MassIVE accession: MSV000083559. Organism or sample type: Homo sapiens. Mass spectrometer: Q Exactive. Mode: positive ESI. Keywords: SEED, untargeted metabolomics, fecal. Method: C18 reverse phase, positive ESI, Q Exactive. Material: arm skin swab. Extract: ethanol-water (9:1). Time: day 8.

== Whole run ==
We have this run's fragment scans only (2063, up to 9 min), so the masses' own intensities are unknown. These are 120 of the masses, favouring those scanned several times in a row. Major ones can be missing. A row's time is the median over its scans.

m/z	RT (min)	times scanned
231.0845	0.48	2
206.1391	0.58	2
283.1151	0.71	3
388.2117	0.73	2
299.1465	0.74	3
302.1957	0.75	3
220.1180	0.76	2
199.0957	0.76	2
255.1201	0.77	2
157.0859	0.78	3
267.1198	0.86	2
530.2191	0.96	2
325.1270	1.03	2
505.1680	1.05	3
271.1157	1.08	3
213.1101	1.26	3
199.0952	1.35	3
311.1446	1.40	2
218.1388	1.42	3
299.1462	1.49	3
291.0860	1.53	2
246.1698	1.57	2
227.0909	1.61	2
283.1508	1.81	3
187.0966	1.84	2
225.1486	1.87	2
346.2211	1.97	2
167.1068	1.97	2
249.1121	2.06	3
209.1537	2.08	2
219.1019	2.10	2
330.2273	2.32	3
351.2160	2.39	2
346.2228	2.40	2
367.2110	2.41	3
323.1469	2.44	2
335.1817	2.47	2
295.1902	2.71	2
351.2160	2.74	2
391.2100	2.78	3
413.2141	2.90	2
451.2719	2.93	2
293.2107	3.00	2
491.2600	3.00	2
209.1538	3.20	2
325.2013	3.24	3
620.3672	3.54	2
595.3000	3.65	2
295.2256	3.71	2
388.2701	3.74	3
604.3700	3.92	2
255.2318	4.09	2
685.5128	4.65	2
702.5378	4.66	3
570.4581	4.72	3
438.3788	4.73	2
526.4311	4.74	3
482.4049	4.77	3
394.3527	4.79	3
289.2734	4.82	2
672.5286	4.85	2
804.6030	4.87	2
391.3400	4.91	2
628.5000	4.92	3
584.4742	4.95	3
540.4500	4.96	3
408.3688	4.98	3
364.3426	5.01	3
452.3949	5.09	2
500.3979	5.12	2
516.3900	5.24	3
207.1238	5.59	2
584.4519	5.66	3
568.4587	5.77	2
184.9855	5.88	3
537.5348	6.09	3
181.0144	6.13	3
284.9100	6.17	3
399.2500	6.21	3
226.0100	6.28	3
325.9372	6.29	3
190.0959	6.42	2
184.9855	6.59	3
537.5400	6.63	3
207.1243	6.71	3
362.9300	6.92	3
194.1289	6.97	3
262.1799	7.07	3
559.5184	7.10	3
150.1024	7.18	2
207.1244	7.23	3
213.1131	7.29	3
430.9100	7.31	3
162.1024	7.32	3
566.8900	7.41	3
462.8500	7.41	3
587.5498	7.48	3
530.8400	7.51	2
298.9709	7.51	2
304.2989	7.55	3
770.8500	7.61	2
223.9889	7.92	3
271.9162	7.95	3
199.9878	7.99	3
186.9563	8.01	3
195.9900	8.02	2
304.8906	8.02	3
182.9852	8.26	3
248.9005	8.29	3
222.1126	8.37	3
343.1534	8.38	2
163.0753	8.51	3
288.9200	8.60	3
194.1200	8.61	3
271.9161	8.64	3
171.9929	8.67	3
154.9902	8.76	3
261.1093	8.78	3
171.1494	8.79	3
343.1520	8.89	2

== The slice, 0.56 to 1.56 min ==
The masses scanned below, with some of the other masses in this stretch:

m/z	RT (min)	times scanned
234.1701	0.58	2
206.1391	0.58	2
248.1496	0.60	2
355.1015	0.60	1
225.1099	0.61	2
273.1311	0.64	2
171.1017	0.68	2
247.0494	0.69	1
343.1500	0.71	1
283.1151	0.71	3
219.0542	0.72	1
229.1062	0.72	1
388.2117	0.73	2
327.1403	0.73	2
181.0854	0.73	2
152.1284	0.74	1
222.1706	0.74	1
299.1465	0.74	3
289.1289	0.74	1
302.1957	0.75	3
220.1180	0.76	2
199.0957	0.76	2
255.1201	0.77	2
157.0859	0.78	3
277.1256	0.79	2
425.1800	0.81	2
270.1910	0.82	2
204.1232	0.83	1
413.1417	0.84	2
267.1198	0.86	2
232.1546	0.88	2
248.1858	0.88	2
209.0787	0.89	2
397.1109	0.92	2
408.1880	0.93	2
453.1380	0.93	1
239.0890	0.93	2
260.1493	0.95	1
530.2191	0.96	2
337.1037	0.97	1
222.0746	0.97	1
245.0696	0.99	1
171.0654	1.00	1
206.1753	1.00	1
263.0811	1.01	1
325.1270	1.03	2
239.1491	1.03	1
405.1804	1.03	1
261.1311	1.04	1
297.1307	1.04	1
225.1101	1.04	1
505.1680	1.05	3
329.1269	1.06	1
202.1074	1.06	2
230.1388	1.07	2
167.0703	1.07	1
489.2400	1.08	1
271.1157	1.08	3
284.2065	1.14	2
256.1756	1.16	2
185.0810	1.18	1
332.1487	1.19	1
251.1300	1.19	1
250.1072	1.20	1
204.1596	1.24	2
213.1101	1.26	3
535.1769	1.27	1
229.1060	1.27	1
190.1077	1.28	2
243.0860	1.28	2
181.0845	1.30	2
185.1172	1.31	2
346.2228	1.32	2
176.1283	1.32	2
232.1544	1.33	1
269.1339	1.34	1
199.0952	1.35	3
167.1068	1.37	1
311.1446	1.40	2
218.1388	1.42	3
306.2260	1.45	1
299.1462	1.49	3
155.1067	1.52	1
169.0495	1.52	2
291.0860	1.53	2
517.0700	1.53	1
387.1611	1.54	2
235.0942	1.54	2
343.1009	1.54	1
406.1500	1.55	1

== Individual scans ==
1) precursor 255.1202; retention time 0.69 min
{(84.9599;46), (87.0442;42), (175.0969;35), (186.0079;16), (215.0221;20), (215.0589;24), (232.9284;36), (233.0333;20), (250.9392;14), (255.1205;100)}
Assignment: Tentative composition C11H20NaO5+. This scan alone may not settle the call.

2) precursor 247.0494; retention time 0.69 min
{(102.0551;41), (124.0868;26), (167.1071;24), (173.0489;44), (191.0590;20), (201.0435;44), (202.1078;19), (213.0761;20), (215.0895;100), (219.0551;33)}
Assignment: Reads as metal adduct ion.

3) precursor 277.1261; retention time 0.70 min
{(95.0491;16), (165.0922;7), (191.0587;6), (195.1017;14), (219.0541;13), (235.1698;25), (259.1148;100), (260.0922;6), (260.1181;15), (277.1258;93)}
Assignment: C10H22NaO7+; most likely C10H22O7 as [M+Na]+. No structure assigned. This scan alone may not settle the call.
Peak formulas, by exact mass:
95.0491 C6H7O+
259.1148 C10H20NaO6+ (loss of H2O)
277.1258 C10H22NaO7+ (precursor)

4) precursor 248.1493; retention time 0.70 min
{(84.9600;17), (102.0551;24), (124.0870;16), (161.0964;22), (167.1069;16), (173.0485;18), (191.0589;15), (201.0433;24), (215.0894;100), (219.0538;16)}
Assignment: Tentative composition C11H22NO5+. This scan alone may not settle the call. Much of the strong signal is not assigned to this ion.

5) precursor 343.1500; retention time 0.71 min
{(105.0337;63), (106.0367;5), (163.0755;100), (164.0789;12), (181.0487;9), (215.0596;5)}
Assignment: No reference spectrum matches. Ranked ion formulas (unconfirmed): C15H23N2O7+ 0.27.

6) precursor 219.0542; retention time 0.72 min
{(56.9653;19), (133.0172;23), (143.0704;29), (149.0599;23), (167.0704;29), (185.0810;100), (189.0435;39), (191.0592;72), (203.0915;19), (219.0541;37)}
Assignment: Likely calcium adduct ion: CaC7H15O5+. This scan alone may not settle the call.

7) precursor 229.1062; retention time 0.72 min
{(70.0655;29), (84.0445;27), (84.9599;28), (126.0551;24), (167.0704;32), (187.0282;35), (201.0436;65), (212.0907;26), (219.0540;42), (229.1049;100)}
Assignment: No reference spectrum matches. No confident formula. By mass alone: 84.0445 C4H6NO+, 70.0655 C4H8N+. Commonly read as 84.0445 (glutamate or glutamine fragment), 70.0655 (proline immonium), though other structures fit.

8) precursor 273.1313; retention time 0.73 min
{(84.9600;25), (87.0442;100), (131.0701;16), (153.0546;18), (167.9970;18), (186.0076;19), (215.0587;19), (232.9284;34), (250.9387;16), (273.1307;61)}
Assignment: The ion is C11H22NaO6+. This scan alone may not settle the call.
Peak formulas, by exact mass:
87.0442 C4H7O2+
131.0701 C6H11O3+
153.0546 C8H9O3+
273.1307 C11H22NaO6+ (precursor)

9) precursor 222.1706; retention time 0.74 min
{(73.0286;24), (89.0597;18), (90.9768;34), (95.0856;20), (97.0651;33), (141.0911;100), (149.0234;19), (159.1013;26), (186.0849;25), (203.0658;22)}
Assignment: C10H24NO4+; most likely C10H20O4 as [M+NH4]+. No structure assigned.
Peak formulas, by exact mass:
73.0286 C3H5O2+
89.0597 C4H9O2+
95.0856 C7H11+
97.0651 C6H9O+
141.0911 C8H13O2+
159.1013 C8H15O3+

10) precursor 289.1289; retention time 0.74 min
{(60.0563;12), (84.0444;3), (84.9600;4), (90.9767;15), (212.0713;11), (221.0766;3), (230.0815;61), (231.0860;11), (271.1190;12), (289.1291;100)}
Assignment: Tentative composition C14H17N4O3+.
Peak formulas, by exact mass:
84.0444 C4H6NO+
212.0713 C13H10NO2+ (loss of CH7N3O)
230.0815 C13H12NO3+ (loss of CH5N3)
271.1190 C14H15N4O2+ (loss of H2O)
289.1291 C14H17N4O3+ (precursor)

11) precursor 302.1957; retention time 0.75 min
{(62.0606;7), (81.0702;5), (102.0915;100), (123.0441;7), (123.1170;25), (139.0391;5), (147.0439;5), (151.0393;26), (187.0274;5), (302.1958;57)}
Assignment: Likely CC1(C)CC(OC(=O)CCC(=O)O)CC(C)(C)N1CCO (C15H27NO5, [M+H]+).
Peak formulas, by exact mass:
62.0606 C2H8NO+
81.0702 C6H9+
102.0915 C5H12NO+
123.0441 C7H7O2+
123.1170 C9H15+
139.0391 C7H7O3+
147.0439 C9H7O2+
151.0393 C8H7O3+
302.1958 C15H28NO5+ (precursor)
Ranked candidates for C15H27NO5 [M+H]+:
CC1(C)CC(OC(=O)CCC(=O)O)CC(C)(C)N1CCO 0.71
not listed 0.29

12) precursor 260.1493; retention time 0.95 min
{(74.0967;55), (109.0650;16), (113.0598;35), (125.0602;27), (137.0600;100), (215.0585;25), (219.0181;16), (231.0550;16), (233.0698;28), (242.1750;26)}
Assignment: Tentative composition C12H22NO5+.
Peak formulas, by exact mass:
109.0650 C7H9O+
113.0598 C6H9O2+
125.0602 C7H9O2+
137.0600 C8H9O2+

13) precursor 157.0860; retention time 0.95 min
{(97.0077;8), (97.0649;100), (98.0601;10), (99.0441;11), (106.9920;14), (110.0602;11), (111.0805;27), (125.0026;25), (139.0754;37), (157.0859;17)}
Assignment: C8H13O3+; most likely C8H12O3 as [M+H]+. No structure assigned.
Peak formulas, by exact mass:
97.0649 C6H9O+ (loss of C2H4O2)
99.0441 C5H7O2+ (loss of C3H6O)
111.0805 C7H11O+ (loss of CH2O2)
139.0754 C8H11O2+ (loss of H2O)
157.0859 C8H13O3+ (precursor)
Ranked candidates for C8H12O3 [M+H]+:
6-(2-oxopropyl)oxan-2-one, CC(=O)CC1CCCC(=O)O1 0.14
5-butanoyloxolan-2-one, CCCC(=O)C1CCC(=O)O1 0.08
3-(3-oxobutyl)oxolan-2-one, CC(=O)CCC1CCOC1=O 0.04
not listed 0.74

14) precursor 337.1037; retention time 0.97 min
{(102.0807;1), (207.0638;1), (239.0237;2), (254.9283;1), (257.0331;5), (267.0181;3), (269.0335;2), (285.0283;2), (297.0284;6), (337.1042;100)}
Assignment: Tentative composition C18H18NaO5+. This scan alone may not settle the call.

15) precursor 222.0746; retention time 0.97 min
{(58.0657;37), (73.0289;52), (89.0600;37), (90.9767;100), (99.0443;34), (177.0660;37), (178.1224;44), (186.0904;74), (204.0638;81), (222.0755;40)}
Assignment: Tentative composition C11H12NO4+. This scan alone may not settle the call.

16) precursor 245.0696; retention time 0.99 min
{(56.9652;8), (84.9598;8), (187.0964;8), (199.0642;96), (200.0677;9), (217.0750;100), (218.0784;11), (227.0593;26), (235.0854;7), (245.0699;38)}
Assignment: Reads as metal adduct ion.

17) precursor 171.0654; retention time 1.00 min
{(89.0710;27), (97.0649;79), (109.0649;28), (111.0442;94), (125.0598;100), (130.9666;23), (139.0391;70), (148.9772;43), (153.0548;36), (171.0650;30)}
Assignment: C8H11O4+; most likely C8H10O4 as [M+H]+. No structure assigned.
Peak formulas, by exact mass:
97.0649 C6H9O+ (loss of C2H2O3)
109.0649 C7H9O+ (loss of CH2O3)
111.0442 C6H7O2+ (loss of C2H4O2)
125.0598 C7H9O2+ (loss of CH2O2)
139.0391 C7H7O3+ (loss of CH4O)
153.0548 C8H9O3+ (loss of H2O)
171.0650 C8H11O4+ (precursor)

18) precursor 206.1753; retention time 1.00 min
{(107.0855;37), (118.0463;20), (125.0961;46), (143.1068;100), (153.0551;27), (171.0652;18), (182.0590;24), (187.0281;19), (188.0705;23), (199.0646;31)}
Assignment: C10H24NO3+; most likely C10H20O3 as [M+NH4]+. No structure assigned.

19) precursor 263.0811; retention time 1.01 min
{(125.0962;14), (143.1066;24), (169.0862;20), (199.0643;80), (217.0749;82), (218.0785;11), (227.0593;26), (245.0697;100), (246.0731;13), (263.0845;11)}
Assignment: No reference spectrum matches. Ranked ion formulas (unconfirmed): C9H21KO4P+ 0.74; C8H15N4O4S+ 0.17; C10H16ClN2O4+ 0.08. The first would be C9H21O4P as [M+K]+. Losses from the precursor: H2O to 245.0697, 2 H2O to 227.0593, CH2O2 to 217.0749, CH2O2 + H2O to 199.0643.

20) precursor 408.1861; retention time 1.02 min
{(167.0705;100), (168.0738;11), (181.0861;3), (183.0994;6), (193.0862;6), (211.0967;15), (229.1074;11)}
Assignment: [M+NH4]+ of C17H26O10; a weak lead is COc1cc(CC(O)CO)cc(OC)c1OC1OC(CO)C(O)C(O)C1O or something close to it.
Peak formulas, by exact mass:
167.0705 C9H11O3+
193.0862 C11H13O3+
211.0967 C11H15O4+
229.1074 C11H17O5+

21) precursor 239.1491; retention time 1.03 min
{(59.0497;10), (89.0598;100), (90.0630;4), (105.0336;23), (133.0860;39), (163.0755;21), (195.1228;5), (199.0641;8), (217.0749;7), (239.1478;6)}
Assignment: Likely pentaethylene glycol, OCCOCCOCCOCCOCCO or a close isomer (C10H22O6, [M+H]+).
Peak formulas, by exact mass:
59.0497 C3H7O+
89.0598 C4H9O2+
105.0336 C7H5O+
133.0860 C6H13O3+
195.1228 C8H19O5+ (loss of C2H4O)
239.1478 C10H23O6+ (precursor)
Ranked candidates for C10H22O6 [M+H]+:
pentaethylene glycol, OCCOCCOCCOCCOCCO 0.45
not listed 0.55

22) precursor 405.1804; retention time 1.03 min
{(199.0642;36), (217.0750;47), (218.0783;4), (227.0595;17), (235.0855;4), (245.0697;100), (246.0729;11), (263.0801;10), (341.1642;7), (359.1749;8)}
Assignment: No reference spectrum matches. Ranked ion formulas (unconfirmed): C16H29N4O6S+ 0.22.

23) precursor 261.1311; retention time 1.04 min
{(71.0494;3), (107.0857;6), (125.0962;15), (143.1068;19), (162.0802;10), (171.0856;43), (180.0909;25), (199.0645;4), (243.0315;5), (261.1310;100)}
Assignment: Comes out with scan 21, and together they fit one molecule, C10H22O6, as [M+H]+ there and [M+Na]+ here. Without that clue: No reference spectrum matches. No confident formula. By mass alone: 107.0857 C8H11+.

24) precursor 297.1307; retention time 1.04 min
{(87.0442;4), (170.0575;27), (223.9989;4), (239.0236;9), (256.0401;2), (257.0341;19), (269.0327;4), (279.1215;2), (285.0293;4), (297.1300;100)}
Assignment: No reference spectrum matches. No confident formula. By mass alone: 87.0442 C4H7O2+.

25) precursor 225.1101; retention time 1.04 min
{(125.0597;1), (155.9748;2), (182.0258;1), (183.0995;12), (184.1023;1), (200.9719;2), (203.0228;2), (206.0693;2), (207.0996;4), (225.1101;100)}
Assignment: C10H18NaO4+; most likely C10H18O4 as [M+Na]+. No structure assigned. This scan alone may not settle the call.
Peak formulas, by exact mass:
125.0597 C7H9O2+
183.0995 C8H16NaO3+ (loss of C2H2O)
207.0996 C10H16NaO3+ (loss of H2O)
225.1101 C10H18NaO4+ (precursor)

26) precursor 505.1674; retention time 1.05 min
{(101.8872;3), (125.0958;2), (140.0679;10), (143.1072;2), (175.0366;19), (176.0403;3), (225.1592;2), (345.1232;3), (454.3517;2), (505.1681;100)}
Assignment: The ion is C23H30NaO11+. This scan alone may not settle the call.

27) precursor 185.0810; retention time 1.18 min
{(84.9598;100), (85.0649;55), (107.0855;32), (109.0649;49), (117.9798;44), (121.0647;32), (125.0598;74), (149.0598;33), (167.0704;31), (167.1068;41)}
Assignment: C9H13O4+; most likely C9H12O4 as [M+H]+. No structure assigned.
Peak formulas, by exact mass:
85.0649 C5H9O+
107.0855 C8H11+ (loss of CH2O4)
109.0649 C7H9O+ (loss of C2H4O3)
121.0647 C8H9O+ (loss of CH2O2 + H2O)
125.0598 C7H9O2+ (loss of C2H4O2)
149.0598 C9H9O2+ (loss of 2 H2O)
167.0704 C9H11O3+ (loss of H2O)

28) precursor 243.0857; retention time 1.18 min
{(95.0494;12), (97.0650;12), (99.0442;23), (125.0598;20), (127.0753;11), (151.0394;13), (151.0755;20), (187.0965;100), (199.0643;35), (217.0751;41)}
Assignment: C11H15O6+; most likely C11H14O6 as [M+H]+. No structure assigned. This scan alone may not settle the call.
Peak formulas, by exact mass:
95.0494 C6H7O+
97.0650 C6H9O+
99.0442 C5H7O2+
125.0598 C7H9O2+
127.0753 C7H11O2+
151.0394 C8H7O3+ (loss of C3H8O3)
151.0755 C9H11O2+ (loss of C2H4O4)
187.0965 C9H15O4+ (loss of C2O2)
Ranked candidates for C11H14O6 [M+H]+:
2,3-dihydroxy-1-(4-hydroxy-3,5-dimethoxyphenyl)propan-1-one, COc1cc(C(=O)C(O)CO)cc(OC)c1O 0.39
methyl 2-hydroxy-2-(4-hydroxy-3,5-dimethoxyphenyl)acetate, COC(=O)C(O)c1cc(OC)c(O)c(OC)c1 0.03
not listed 0.58

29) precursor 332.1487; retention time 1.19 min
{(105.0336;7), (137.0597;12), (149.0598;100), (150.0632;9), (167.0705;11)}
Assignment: [M+NH4]+ of C18H18O5; best candidate, uncertain: Diethylene glycol dibenzoate, O=C(OCCOCCOC(=O)c1ccccc1)c1ccccc1. Class: Benzene and substituted derivatives.
Peak formulas, by exact mass:
105.0336 C7H5O+
137.0597 C8H9O2+
149.0598 C9H9O2+
167.0705 C9H11O3+
Ranked candidates for C18H18O5 [M+NH4]+:
Diethylene glycol dibenzoate, O=C(OCCOCCOC(=O)c1ccccc1)c1ccccc1 0.69
not listed 0.31

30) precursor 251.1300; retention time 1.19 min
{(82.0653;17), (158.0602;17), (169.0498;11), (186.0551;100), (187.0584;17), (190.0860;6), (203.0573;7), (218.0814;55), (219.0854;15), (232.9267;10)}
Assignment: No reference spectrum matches. No confident formula. By mass alone: 82.0653 C5H8N+.

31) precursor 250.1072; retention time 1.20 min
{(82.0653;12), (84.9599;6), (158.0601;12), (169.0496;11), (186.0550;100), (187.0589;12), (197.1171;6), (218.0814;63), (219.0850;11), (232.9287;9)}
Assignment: C13H16NO4+; most likely C13H15NO4 as [M+H]+. No structure assigned.
Peak formulas, by exact mass:
82.0653 C5H8N+
158.0601 C10H8NO+ (loss of C3H8O3)
169.0496 C8H9O4+ (loss of C5H7N)
186.0550 C11H8NO2+
218.0814 C12H12NO3+ (loss of CH4O)

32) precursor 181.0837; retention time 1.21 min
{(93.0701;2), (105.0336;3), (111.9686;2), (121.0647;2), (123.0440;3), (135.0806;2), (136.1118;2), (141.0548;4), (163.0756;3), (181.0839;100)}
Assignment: Tentative composition C8H14NaO3+.

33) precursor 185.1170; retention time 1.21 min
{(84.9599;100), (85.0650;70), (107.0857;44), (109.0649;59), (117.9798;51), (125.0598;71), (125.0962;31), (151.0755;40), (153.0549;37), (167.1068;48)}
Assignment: C10H17O3+; most likely C10H16O3 as [M+H]+. No structure assigned.
Peak formulas, by exact mass:
85.0650 C5H9O+
107.0857 C8H11+ (loss of C2H6O3)
109.0649 C7H9O+ (loss of C3H8O2)
125.0598 C7H9O2+ (loss of C3H8O)
151.0755 C9H11O2+
167.1068 C10H15O2+ (loss of H2O)

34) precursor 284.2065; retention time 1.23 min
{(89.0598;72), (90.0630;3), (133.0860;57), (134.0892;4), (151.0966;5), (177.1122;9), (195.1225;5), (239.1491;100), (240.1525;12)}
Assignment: [M+NH4]+ of C12H26O6; best candidate, uncertain: 3,6,9,12,15-Pentaoxaheptadecan-1-ol, CCOCCOCCOCCOCCOCCO. Class: Organooxygen compounds.
Peak formulas, by exact mass:
89.0598 C4H9O2+
133.0860 C6H13O3+
151.0966 C6H15O4+
195.1225 C8H19O5+ (loss of C4H11NO)
239.1491 C10H23O6+ (loss of C2H7N)
Ranked candidates for C12H26O6 [M+NH4]+:
3,6,9,12,15-Pentaoxaheptadecan-1-ol, CCOCCOCCOCCOCCOCCO 0.55
not listed 0.45

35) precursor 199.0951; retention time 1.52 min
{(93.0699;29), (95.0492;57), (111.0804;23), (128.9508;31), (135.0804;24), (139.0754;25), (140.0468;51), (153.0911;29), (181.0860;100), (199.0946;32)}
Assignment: C10H15O4+; most likely C10H14O4 as [M+H]+. No structure assigned.
Peak formulas, by exact mass:
93.0699 C7H9+
95.0492 C6H7O+
111.0804 C7H11O+ (loss of C3H4O3)
135.0804 C9H11O+ (loss of CH2O2 + H2O)
139.0754 C8H11O2+ (loss of C2H4O2)
140.0468 C7H8O3+•
153.0911 C9H13O2+ (loss of CH2O2)
181.0860 C10H13O3+ (loss of H2O)
199.0946 C10H15O4+ (precursor)

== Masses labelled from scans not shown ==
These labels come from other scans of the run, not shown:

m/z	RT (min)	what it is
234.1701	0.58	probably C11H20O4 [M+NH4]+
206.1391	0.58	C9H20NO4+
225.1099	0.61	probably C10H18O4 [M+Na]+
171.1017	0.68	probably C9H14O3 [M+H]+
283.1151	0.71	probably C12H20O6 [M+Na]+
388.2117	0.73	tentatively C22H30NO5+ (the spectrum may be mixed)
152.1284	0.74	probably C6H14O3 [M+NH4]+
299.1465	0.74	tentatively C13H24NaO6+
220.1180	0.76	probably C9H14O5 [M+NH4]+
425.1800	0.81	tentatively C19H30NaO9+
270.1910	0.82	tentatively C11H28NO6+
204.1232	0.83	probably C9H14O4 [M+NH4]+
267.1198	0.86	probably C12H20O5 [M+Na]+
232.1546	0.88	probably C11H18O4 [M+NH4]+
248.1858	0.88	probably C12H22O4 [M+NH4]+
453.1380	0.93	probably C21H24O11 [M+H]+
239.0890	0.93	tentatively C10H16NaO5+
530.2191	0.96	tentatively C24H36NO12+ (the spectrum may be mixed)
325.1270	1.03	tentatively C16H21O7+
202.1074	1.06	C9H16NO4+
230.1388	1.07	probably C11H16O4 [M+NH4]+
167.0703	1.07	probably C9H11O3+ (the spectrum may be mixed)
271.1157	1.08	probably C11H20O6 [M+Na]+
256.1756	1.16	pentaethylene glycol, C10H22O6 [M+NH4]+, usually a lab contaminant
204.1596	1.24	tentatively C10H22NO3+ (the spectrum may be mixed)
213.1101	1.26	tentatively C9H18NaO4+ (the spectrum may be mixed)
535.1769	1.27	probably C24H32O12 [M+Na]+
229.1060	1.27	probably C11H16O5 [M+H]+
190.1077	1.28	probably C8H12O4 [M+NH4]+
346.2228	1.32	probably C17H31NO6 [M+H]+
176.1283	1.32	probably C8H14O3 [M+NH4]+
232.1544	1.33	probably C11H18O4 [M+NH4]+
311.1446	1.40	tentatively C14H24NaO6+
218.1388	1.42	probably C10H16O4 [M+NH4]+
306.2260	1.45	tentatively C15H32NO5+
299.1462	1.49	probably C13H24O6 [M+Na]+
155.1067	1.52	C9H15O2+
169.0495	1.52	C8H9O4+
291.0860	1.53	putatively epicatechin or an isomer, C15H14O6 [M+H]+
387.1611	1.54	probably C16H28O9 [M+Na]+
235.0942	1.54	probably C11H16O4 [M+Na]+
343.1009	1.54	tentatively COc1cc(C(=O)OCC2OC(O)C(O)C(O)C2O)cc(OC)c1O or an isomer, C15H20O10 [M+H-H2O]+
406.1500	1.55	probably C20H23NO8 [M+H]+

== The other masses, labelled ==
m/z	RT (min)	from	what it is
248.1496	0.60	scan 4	tentatively C11H22NO5+ (the spectrum may be mixed)
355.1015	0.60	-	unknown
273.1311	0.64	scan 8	probably C11H22NaO6+
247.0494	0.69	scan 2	probably a metal adduct ion
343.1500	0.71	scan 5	unknown
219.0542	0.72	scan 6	probably a calcium adduct ion
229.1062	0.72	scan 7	unknown
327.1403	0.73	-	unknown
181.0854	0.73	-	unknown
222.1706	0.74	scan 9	probably C10H20O4 [M+NH4]+
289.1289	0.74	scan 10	tentatively C14H17N4O3+
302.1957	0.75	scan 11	likely CC1(C)CC(OC(=O)CCC(=O)O)CC(C)(C)N1CCO, C15H27NO5 [M+H]+, usually a lab contaminant
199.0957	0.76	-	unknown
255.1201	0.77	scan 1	tentatively C11H20NaO5+
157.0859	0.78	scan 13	probably C8H12O3 [M+H]+
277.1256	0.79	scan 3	probably C10H22O7 [M+Na]+
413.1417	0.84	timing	probably [M+Na]+ of the molecule that gives 408.1880 (tentatively COc1cc(CC(O)CO)cc(OC)c1OC1OC(CO)C(O)C(O)C1O or an isomer)
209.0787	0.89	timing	probably [M+Na]+ of the molecule that gives 204.1232 (C9H14O4)
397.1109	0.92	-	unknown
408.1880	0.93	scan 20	tentatively COc1cc(CC(O)CO)cc(OC)c1OC1OC(CO)C(O)C(O)C1O or an isomer, C17H26O10 [M+NH4]+
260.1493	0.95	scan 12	tentatively C12H22NO5+
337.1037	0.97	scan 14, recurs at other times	tentatively C18H18NaO5+ (perhaps background, or a peak's tail)
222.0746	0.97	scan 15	tentatively C11H12NO4+
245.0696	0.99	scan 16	probably a metal adduct ion
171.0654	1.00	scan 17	probably C8H10O4 [M+H]+
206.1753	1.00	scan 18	probably C10H20O3 [M+NH4]+
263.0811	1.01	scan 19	unknown
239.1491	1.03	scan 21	likely pentaethylene glycol or an isomer, C10H22O6 [M+H]+, usually a lab contaminant
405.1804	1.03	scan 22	unknown
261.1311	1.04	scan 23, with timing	probably [M+Na]+ of the molecule that gives 239.1491 (likely pentaethylene glycol or an isomer), usually a lab contaminant
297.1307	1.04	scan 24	unknown
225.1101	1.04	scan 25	probably C10H18O4 [M+Na]+
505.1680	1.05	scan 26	probably C23H30NaO11+
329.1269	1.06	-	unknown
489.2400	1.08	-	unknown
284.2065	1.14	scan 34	tentatively 3,6,9,12,15-Pentaoxaheptadecan-1-ol, C12H26O6 [M+NH4]+, usually a lab contaminant
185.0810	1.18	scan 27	probably C9H12O4 [M+H]+
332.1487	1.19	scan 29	tentatively Diethylene glycol dibenzoate, C18H18O5 [M+NH4]+, usually a lab contaminant
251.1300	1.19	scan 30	unknown
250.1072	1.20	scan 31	probably C13H15NO4 [M+H]+
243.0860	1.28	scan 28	probably C11H14O6 [M+H]+
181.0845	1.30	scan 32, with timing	probably [M+Na]+ of the molecule that gives 176.1283 (C8H14O3)
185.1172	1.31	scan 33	probably C10H16O3 [M+H]+
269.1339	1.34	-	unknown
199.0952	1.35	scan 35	probably C10H14O4 [M+H]+
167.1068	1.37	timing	probably [M+H-H2O]+ of the molecule that gives 185.1172 (C10H16O3)
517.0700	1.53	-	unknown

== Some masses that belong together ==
- At 0.83 min, 2 masses probably come from one molecule, C9H14O4: 204.1232 [M+NH4]+ and 209.0787 [M+Na]+.
- At 0.93 min, 2 masses probably come from one molecule, tentatively COc1cc(CC(O)CO)cc(OC)c1OC1OC(CO)C(O)C(O)C1O or an isomer (C17H26O10): 408.1880 [M+NH4]+ and 413.1417 [M+Na]+.
- At 1.03 min, 2 masses probably come from one molecule, likely pentaethylene glycol or an isomer (C10H22O6), usually a lab contaminant: 239.1491 [M+H]+ and 261.1311 [M+Na]+.
- At 1.31 min, 2 masses probably come from one molecule, C10H16O3: 185.1172 [M+H]+ and 167.1068 [M+H-H2O]+.
- At 1.32 min, 2 masses probably come from one molecule, C8H14O3: 176.1283 [M+NH4]+ and 181.0845 [M+Na]+.